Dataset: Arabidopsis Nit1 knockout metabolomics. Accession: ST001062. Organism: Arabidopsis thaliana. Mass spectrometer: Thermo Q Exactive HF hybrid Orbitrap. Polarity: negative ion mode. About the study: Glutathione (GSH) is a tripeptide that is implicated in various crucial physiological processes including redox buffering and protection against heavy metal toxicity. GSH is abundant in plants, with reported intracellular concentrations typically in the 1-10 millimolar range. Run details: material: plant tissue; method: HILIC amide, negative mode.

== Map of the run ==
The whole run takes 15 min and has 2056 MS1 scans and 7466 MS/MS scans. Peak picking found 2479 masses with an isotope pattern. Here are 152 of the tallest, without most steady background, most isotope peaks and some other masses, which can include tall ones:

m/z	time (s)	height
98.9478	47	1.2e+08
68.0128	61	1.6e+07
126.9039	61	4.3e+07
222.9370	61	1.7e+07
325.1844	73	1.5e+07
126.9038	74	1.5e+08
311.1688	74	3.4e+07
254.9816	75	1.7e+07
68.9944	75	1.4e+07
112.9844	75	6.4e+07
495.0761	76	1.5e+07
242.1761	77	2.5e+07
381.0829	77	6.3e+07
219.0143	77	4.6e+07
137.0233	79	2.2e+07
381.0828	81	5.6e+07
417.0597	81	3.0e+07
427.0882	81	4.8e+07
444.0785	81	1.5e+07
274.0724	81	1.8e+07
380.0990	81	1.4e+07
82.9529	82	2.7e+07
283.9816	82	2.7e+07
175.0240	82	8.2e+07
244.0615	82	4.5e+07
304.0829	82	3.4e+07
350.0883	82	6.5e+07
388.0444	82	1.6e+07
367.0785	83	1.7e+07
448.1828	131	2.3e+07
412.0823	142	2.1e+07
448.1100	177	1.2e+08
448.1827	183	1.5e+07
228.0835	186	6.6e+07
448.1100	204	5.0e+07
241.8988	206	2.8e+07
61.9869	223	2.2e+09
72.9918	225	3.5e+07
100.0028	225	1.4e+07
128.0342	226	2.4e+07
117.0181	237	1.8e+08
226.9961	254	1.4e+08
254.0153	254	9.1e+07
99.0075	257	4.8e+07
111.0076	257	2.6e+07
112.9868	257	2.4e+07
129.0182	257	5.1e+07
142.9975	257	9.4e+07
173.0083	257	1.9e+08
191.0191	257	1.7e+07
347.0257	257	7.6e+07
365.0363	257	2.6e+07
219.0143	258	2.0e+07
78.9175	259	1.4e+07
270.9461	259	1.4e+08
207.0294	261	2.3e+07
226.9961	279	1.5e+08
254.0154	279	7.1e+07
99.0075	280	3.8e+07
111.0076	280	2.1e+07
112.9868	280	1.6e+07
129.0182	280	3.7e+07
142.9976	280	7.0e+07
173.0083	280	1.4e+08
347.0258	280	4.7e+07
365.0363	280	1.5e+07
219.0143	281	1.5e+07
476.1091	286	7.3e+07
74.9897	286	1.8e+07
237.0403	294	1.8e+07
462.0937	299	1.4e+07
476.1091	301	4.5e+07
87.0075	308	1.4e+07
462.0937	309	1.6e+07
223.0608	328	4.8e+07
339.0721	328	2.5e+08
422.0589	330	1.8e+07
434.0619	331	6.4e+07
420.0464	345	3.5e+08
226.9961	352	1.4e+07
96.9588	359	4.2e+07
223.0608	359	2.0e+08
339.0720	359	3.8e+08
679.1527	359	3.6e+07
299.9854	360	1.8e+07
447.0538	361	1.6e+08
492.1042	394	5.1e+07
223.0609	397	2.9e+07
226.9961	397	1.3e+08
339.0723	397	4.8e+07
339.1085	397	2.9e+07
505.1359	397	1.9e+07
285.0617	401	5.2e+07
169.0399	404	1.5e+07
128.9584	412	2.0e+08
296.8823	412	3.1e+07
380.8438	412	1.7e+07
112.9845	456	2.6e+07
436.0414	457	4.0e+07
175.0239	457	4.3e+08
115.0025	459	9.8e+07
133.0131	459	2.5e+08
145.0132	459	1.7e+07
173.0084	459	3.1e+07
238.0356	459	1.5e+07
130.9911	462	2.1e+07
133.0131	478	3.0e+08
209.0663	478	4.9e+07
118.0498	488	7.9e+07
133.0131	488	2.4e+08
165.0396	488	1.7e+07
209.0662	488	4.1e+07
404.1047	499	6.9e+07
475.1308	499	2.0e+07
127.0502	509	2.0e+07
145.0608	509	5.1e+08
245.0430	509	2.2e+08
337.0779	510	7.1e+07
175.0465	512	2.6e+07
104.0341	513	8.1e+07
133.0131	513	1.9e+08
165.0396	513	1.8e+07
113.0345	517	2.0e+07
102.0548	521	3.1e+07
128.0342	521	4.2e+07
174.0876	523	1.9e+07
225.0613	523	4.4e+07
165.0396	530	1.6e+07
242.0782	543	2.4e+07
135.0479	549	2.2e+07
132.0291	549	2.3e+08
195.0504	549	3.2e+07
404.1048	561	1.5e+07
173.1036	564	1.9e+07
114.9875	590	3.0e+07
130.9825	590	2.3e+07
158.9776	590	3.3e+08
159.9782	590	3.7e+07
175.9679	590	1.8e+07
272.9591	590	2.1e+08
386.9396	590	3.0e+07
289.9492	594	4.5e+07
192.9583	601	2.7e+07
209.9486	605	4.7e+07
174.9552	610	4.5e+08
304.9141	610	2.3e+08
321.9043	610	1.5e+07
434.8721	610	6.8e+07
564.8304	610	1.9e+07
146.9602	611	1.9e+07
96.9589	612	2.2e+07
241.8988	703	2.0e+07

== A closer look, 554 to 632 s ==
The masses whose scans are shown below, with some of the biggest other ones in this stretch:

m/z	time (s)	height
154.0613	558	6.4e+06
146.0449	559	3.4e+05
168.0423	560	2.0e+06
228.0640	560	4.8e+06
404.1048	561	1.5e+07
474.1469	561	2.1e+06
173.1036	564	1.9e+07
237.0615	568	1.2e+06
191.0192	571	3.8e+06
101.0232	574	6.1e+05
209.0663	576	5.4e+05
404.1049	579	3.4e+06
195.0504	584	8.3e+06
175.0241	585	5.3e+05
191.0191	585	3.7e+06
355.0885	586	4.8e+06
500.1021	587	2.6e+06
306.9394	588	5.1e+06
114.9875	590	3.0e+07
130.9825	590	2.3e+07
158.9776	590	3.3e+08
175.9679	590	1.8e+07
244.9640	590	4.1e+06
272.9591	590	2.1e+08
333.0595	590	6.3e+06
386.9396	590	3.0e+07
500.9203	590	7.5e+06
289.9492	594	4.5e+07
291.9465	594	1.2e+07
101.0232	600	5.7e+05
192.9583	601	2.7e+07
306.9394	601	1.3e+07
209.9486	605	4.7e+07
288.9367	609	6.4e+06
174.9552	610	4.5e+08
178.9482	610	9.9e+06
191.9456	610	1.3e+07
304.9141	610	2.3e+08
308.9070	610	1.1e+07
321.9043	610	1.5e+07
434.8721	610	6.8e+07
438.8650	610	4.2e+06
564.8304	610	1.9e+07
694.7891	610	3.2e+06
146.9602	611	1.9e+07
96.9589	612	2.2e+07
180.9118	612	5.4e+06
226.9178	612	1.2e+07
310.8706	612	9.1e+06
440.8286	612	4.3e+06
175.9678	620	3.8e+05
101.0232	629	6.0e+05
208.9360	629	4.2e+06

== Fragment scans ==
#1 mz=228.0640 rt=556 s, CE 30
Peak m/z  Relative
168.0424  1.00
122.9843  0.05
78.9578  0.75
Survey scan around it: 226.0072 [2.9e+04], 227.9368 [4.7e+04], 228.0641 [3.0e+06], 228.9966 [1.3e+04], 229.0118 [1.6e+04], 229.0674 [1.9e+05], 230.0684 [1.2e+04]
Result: Likely Phosphocholine, C[N+](C)(C)CCOP(=O)([O-])O (C5H14NO4P, [M+HCOO]-). Estimated probability 0.88.
Chance of each structure: Phosphocholine, C[N+](C)(C)CCOP(=O)([O-])O as [M+HCOO]-: 0.88 | Demanyl phosphate, CN(C)CCOP(=O)(O)O as [M+CH3COO]-: 0.03 | none of these: 0.09
Peak assignments: 78.9578 O3P- metaphosphate | 122.9843 C2H4O4P- (C4H11NO2 lost) | 168.0424 C4H11NO4P- (C2H4O2 lost)

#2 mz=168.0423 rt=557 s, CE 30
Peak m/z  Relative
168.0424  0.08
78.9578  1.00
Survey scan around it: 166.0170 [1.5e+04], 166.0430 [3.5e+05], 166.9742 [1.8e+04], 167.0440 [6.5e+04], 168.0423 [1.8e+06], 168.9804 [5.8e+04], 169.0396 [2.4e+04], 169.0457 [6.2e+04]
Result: C4H11NO4P-; most likely C4H12NO4P as [M-H]-. No structure assigned. A better scan would help confirm this. Estimated probability 0.86.
Chance of each structure for C4H12NO4P [M-H]-: Demanyl phosphate, CN(C)CCOP(=O)(O)O: 0.10 | 3-aminobutan-2-yl dihydrogen phosphate, CC(N)C(C)OP(=O)(O)O: 0.05 | none of these: 0.85
Peak assignments: 78.9578 O3P- (C4H11NO lost) | 168.0424 precursor

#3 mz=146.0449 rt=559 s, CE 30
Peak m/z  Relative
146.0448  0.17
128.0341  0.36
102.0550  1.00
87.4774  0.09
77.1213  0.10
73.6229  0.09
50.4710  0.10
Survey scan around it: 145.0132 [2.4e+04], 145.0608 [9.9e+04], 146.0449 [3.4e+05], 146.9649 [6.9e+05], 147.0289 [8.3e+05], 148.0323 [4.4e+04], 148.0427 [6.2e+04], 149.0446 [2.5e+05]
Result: glutamic acid, NC(CCC(=O)O)C(=O)O; C5H9NO4, [M-H]-. No standard was run. Estimated probability 0.96. Class: Carboxylic acids and derivatives.
Chance of each structure for C5H9NO4 [M-H]-: glutamic acid, NC(CCC(=O)O)C(=O)O: 0.96 | none of these: 0.04
Peak assignments: 102.0550 C4H8NO2- (CO2 lost) | 128.0341 C5H6NO3- (H2O lost) | 146.0448 precursor

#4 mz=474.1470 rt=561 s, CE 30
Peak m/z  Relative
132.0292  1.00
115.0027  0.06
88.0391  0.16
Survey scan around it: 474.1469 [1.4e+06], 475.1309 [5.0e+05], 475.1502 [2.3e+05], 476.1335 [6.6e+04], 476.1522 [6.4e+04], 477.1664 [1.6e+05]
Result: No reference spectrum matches. Formula: undetermined. Fragments with one fitting formula: 115.0027 C4H3O4-, 88.0391 C3H6NO2-.

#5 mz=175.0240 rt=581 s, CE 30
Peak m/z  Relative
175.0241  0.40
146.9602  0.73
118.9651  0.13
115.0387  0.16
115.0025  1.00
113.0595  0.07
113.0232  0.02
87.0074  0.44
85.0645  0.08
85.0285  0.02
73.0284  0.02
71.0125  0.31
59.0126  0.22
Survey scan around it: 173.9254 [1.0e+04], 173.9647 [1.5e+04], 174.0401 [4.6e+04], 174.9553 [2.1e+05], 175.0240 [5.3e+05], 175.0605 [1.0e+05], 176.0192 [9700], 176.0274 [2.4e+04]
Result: The ion is C6H7O6-. Estimated probability 1.00.
Peak assignments: 59.0126 C2H3O2- (C4H4O4 lost) | 71.0125 C3H3O2- (C3H4O4 lost) | 87.0074 C3H3O3- (C3H4O3 lost) | 115.0025 C4H3O4- (C2H4O2 lost) | 175.0241 precursor

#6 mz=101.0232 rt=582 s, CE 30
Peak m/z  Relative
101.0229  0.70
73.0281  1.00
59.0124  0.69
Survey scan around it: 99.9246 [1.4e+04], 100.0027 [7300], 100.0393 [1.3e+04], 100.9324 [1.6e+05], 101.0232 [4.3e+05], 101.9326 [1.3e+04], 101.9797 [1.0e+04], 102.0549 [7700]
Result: The ion is C4H5O3-. Estimated probability 0.91.
Peak assignments: 59.0124 C2H3O2- (C2H2O lost) | 73.0281 C3H5O2- (CO lost) | 101.0229 precursor

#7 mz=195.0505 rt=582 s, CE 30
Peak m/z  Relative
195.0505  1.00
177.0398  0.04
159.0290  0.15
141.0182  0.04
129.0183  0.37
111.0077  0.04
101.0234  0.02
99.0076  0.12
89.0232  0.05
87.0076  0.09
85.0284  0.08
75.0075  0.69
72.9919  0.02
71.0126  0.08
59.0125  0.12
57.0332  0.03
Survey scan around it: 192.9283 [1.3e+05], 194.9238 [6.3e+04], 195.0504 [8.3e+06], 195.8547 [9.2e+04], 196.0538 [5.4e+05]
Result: Level 3: C6H12O7 | [M-H]- | Gluconic acid or isomer | O=C(O)C(O)C(O)C(O)C(O)CO. (Organic oxygen compounds > Organooxygen compounds).
Peak assignments: 57.0332 C3H5O- (C3H6O6 lost) | 59.0125 C2H3O2- (C4H8O5 lost) | 71.0126 C3H3O2- (C3H8O5 lost) | 72.9919 C2HO3- (C4H10O4 lost) | 75.0075 C2H3O3- (C4H8O4 lost) | 85.0284 C4H5O2- (C2H6O5 lost) | 87.0076 C3H3O3- (C3H8O4 lost) | 89.0232 C3H5O3- (C3H6O4 lost) | 99.0076 C4H3O3- | 101.0234 C4H5O3- (C2H6O4 lost) | 111.0077 C5H3O3- | 129.0183 C5H5O4- | 141.0182 C6H5O4- (3 H2O lost) | 159.0290 C6H7O5- (2 H2O lost) | 177.0398 C6H9O6- (H2O lost) | 195.0505 precursor

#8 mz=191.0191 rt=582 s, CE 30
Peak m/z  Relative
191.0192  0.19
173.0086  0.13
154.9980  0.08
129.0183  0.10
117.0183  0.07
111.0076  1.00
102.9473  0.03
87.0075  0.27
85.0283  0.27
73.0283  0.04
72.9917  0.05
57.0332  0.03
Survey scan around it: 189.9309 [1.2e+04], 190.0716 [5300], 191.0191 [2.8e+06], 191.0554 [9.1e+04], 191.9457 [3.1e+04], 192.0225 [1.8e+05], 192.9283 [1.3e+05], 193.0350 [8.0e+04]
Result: [M-H]-, C6H8O7, O=C(O)CC(O)(CC(=O)O)C(=O)O, Citric acid [level 2] The isomer Isocitric acid (O=C(O)CC(C(=O)O)C(O)C(=O)O) fits about as well. Belongs to Organic acids and derivatives > Carboxylic acids and derivatives.
Peak assignments: 57.0332 C3H5O- (C3H2O6 lost) | 85.0283 C4H5O2- (C2H2O5 lost) | 87.0075 C3H3O3- (C3H4O4 lost) | 111.0076 C5H3O3- (CH4O4 lost) | 129.0183 C5H5O4- (CH2O3 lost) | 173.0086 C6H5O6- (H2O lost) | 191.0192 precursor

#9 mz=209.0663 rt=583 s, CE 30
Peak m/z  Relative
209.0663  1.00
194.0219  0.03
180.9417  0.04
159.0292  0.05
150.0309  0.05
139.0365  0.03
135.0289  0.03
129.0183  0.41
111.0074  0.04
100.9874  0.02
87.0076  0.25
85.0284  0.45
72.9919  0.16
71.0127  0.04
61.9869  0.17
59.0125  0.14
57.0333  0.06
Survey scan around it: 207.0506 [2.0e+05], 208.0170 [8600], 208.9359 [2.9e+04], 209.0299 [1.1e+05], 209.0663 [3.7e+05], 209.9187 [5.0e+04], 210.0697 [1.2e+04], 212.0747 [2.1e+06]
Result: The ion is C7H13O7-. Estimated probability 1.00.
Peak assignments: 57.0333 C3H5O- (C4H8O6 lost) | 59.0125 C2H3O2- (C5H10O5 lost) | 71.0127 C3H3O2- (C4H10O5 lost) | 72.9919 C2HO3- (C5H12O4 lost) | 85.0284 C4H5O2- (C3H8O5 lost) | 87.0076 C3H3O3- (C4H10O4 lost) | 100.9874 C3HO4- | 111.0074 C5H3O3- | 129.0183 C5H5O4- | 135.0289 C4H7O5- (C3H6O2 lost) | 159.0292 C6H7O5- | 209.0663 precursor

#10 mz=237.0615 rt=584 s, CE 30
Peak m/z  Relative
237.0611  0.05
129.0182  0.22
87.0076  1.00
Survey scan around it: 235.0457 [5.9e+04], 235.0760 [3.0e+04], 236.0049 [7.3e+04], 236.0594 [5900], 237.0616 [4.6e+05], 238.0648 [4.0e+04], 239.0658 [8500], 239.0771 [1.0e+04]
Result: The ion is C8H13O8-. Estimated probability 1.00.
Peak assignments: 87.0076 C3H3O3- (C5H10O5 lost) | 129.0182 C5H5O4- (C3H8O4 lost) | 237.0611 precursor

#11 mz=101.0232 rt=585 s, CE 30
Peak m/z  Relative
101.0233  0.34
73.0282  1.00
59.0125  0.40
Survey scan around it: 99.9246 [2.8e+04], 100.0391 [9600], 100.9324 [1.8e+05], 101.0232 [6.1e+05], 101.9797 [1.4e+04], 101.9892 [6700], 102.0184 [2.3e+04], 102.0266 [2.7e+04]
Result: The ion is C4H5O3-. Estimated probability 0.91.
Peak assignments: 59.0125 C2H3O2- (C2H2O lost) | 73.0282 C3H5O2- (CO lost) | 101.0233 precursor

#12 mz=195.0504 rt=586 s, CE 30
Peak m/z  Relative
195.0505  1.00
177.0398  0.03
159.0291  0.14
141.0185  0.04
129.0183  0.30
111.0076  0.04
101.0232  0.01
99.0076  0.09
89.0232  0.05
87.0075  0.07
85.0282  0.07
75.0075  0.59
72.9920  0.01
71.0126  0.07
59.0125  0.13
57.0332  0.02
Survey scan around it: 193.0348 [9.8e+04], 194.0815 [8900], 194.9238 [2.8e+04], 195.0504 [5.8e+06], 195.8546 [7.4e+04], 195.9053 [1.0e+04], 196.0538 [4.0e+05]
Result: [M-H]- of C6H12O7. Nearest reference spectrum Gluconic acid, O=C(O)C(O)C(O)C(O)C(O)CO; the fit is partial, so an isomer is as likely. (Organic oxygen compounds > Organooxygen compounds).
Peak assignments: 57.0332 C3H5O- (C3H6O6 lost) | 59.0125 C2H3O2- (C4H8O5 lost) | 71.0126 C3H3O2- (C3H8O5 lost) | 72.9920 C2HO3- (C4H10O4 lost) | 75.0075 C2H3O3- (C4H8O4 lost) | 85.0282 C4H5O2- (C2H6O5 lost) | 87.0075 C3H3O3- (C3H8O4 lost) | 89.0232 C3H5O3- (C3H6O4 lost) | 99.0076 C4H3O3- | 129.0183 C5H5O4- | 159.0291 C6H7O5- (2 H2O lost) | 177.0398 C6H9O6- (H2O lost) | 195.0505 precursor

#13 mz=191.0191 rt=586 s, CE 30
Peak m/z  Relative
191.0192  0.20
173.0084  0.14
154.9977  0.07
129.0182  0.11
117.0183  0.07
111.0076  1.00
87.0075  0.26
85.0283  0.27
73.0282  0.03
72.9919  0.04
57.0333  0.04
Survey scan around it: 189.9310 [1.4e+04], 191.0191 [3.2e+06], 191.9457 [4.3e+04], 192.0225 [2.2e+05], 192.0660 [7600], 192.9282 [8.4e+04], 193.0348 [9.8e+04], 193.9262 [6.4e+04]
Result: Putatively Citric acid (C6H8O7, [M-H]-): O=C(O)CC(O)(CC(=O)O)C(=O)O The isomer Isocitric acid (O=C(O)CC(C(=O)O)C(O)C(=O)O) fits about as well.
Peak assignments: 57.0333 C3H5O- (C3H2O6 lost) | 85.0283 C4H5O2- (C2H2O5 lost) | 87.0075 C3H3O3- (C3H4O4 lost) | 111.0076 C5H3O3- (CH4O4 lost) | 129.0182 C5H5O4- (CH2O3 lost) | 173.0084 C6H5O6- (H2O lost) | 191.0192 precursor

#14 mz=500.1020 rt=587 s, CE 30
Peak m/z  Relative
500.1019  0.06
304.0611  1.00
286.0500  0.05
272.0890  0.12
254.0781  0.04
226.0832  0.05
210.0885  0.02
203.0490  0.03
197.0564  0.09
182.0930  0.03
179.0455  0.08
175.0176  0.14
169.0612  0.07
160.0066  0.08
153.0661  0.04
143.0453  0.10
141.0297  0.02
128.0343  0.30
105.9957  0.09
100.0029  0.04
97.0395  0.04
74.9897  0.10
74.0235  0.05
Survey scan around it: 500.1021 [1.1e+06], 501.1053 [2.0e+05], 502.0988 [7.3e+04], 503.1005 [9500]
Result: C16H26N3O11S2-; most likely C16H27N3O11S2 as [M-H]-. No structure assigned. Estimated probability 0.91.
Chance of each structure for C16H27N3O11S2 [M-H]-: NC(CCC(=O)NC(CSSC1OC(CO)C(O)C(O)C1O)C(=O)NCC(=O)O)C(=O)O (in silico): 0.23 | none of these: 0.77
Peak assignments: 74.0235 C2H4NO2- | 74.9897 C2H3OS- | 97.0395 C4H5N2O- | 105.9957 C2H4NO2S- | 128.0343 C5H6NO3- | 143.0453 C5H7N2O3- | 153.0661 C7H9N2O2- | 160.0066 C5H6NO3S- | 169.0612 C7H9N2O3- | 179.0455 C8H7N2O3- | 197.0564 C8H9N2O4- | 500.1019 precursor

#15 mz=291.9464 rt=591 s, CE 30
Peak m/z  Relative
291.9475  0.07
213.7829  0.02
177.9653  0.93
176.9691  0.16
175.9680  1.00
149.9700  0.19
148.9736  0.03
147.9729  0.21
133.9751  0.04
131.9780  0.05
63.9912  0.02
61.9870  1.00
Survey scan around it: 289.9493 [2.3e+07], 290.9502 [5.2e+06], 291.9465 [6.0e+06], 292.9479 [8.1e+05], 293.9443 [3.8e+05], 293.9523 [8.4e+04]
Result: Likely inorganic or metal-containing ion. Estimated probability 0.80.

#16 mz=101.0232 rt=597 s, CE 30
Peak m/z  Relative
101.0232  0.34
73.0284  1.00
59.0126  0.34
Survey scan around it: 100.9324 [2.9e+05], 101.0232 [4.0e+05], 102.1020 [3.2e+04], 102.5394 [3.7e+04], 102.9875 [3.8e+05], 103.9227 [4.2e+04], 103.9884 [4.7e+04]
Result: The ion is C4H5O3-. Estimated probability 0.91.
Peak assignments: 59.0126 C2H3O2- (C2H2O lost) | 73.0284 C3H5O2- (CO lost) | 101.0232 precursor

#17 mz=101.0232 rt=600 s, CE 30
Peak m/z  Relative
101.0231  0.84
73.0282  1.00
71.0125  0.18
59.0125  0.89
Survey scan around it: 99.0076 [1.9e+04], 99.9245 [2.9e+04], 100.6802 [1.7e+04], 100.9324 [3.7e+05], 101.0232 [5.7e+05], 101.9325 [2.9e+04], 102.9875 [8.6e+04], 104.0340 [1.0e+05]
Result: The ion is C4H5O3-. Estimated probability 0.91.
Peak assignments: 59.0125 C2H3O2- (C2H2O lost) | 71.0125 C3H3O2- (CH2O lost) | 73.0282 C3H5O2- (CO lost) | 101.0231 precursor

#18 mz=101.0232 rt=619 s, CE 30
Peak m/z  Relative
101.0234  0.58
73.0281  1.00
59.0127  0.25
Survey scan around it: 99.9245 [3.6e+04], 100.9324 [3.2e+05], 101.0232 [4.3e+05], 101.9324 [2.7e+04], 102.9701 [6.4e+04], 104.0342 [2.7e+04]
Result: The ion is C4H5O3-. Estimated probability 0.91.
Peak assignments: 59.0127 C2H3O2- (C2H2O lost) | 73.0281 C3H5O2- (CO lost) | 101.0234 precursor

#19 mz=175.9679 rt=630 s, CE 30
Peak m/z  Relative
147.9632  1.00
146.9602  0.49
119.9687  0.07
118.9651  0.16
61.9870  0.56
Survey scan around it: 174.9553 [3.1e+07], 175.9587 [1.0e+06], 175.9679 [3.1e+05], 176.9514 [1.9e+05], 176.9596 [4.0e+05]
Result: Likely inorganic or metal-containing ion. Estimated probability 0.80. The spectrum may be mixed.

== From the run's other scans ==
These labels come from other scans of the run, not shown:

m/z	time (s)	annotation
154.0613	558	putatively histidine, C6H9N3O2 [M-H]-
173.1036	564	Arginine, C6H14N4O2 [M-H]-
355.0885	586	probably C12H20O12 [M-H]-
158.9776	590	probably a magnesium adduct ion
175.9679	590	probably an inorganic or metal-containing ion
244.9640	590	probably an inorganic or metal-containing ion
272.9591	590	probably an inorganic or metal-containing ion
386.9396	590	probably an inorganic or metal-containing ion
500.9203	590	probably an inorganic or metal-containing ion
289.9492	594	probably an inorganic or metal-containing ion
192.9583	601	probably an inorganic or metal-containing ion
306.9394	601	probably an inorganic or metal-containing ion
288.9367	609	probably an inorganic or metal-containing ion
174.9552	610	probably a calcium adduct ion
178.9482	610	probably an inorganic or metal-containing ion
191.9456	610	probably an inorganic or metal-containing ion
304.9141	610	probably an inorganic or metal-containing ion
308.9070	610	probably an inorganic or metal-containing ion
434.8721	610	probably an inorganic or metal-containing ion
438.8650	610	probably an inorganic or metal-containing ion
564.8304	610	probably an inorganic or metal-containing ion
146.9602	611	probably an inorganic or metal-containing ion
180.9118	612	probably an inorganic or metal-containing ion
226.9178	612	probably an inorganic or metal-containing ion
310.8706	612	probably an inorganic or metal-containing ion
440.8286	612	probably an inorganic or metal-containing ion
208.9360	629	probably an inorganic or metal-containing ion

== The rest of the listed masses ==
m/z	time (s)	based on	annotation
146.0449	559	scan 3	glutamic acid, C5H9NO4 [M-H]-
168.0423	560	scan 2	probably C4H12NO4P [M-H]-
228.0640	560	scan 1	likely Phosphocholine, C5H14NO4P [M+HCOO]-
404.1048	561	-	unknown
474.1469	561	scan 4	unknown
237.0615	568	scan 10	C8H13O8-
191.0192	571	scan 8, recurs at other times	putatively Citric acid or an isomer, C6H8O7 [M-H]- (perhaps background, or a peak's tail)
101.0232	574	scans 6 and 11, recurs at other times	C4H5O3- (perhaps background, or a peak's tail)
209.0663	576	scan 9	C7H13O7-
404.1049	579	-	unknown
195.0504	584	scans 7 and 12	tentatively Gluconic acid or an isomer, C6H12O7 [M-H]-
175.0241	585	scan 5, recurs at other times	C6H7O6- (perhaps background, or a peak's tail)
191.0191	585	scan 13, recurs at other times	putatively Citric acid or an isomer, C6H8O7 [M-H]- (perhaps background, or a peak's tail)
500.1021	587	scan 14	probably C16H27N3O11S2 [M-H]-
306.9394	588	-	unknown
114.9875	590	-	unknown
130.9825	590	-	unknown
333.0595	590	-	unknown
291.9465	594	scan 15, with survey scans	probably an isotope peak of 289.9492
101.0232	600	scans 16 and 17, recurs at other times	C4H5O3- (perhaps background, or a peak's tail)
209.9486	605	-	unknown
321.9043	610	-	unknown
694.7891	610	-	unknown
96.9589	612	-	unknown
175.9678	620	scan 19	probably an inorganic or metal-containing ion
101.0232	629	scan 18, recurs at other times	C4H5O3- (perhaps background, or a peak's tail)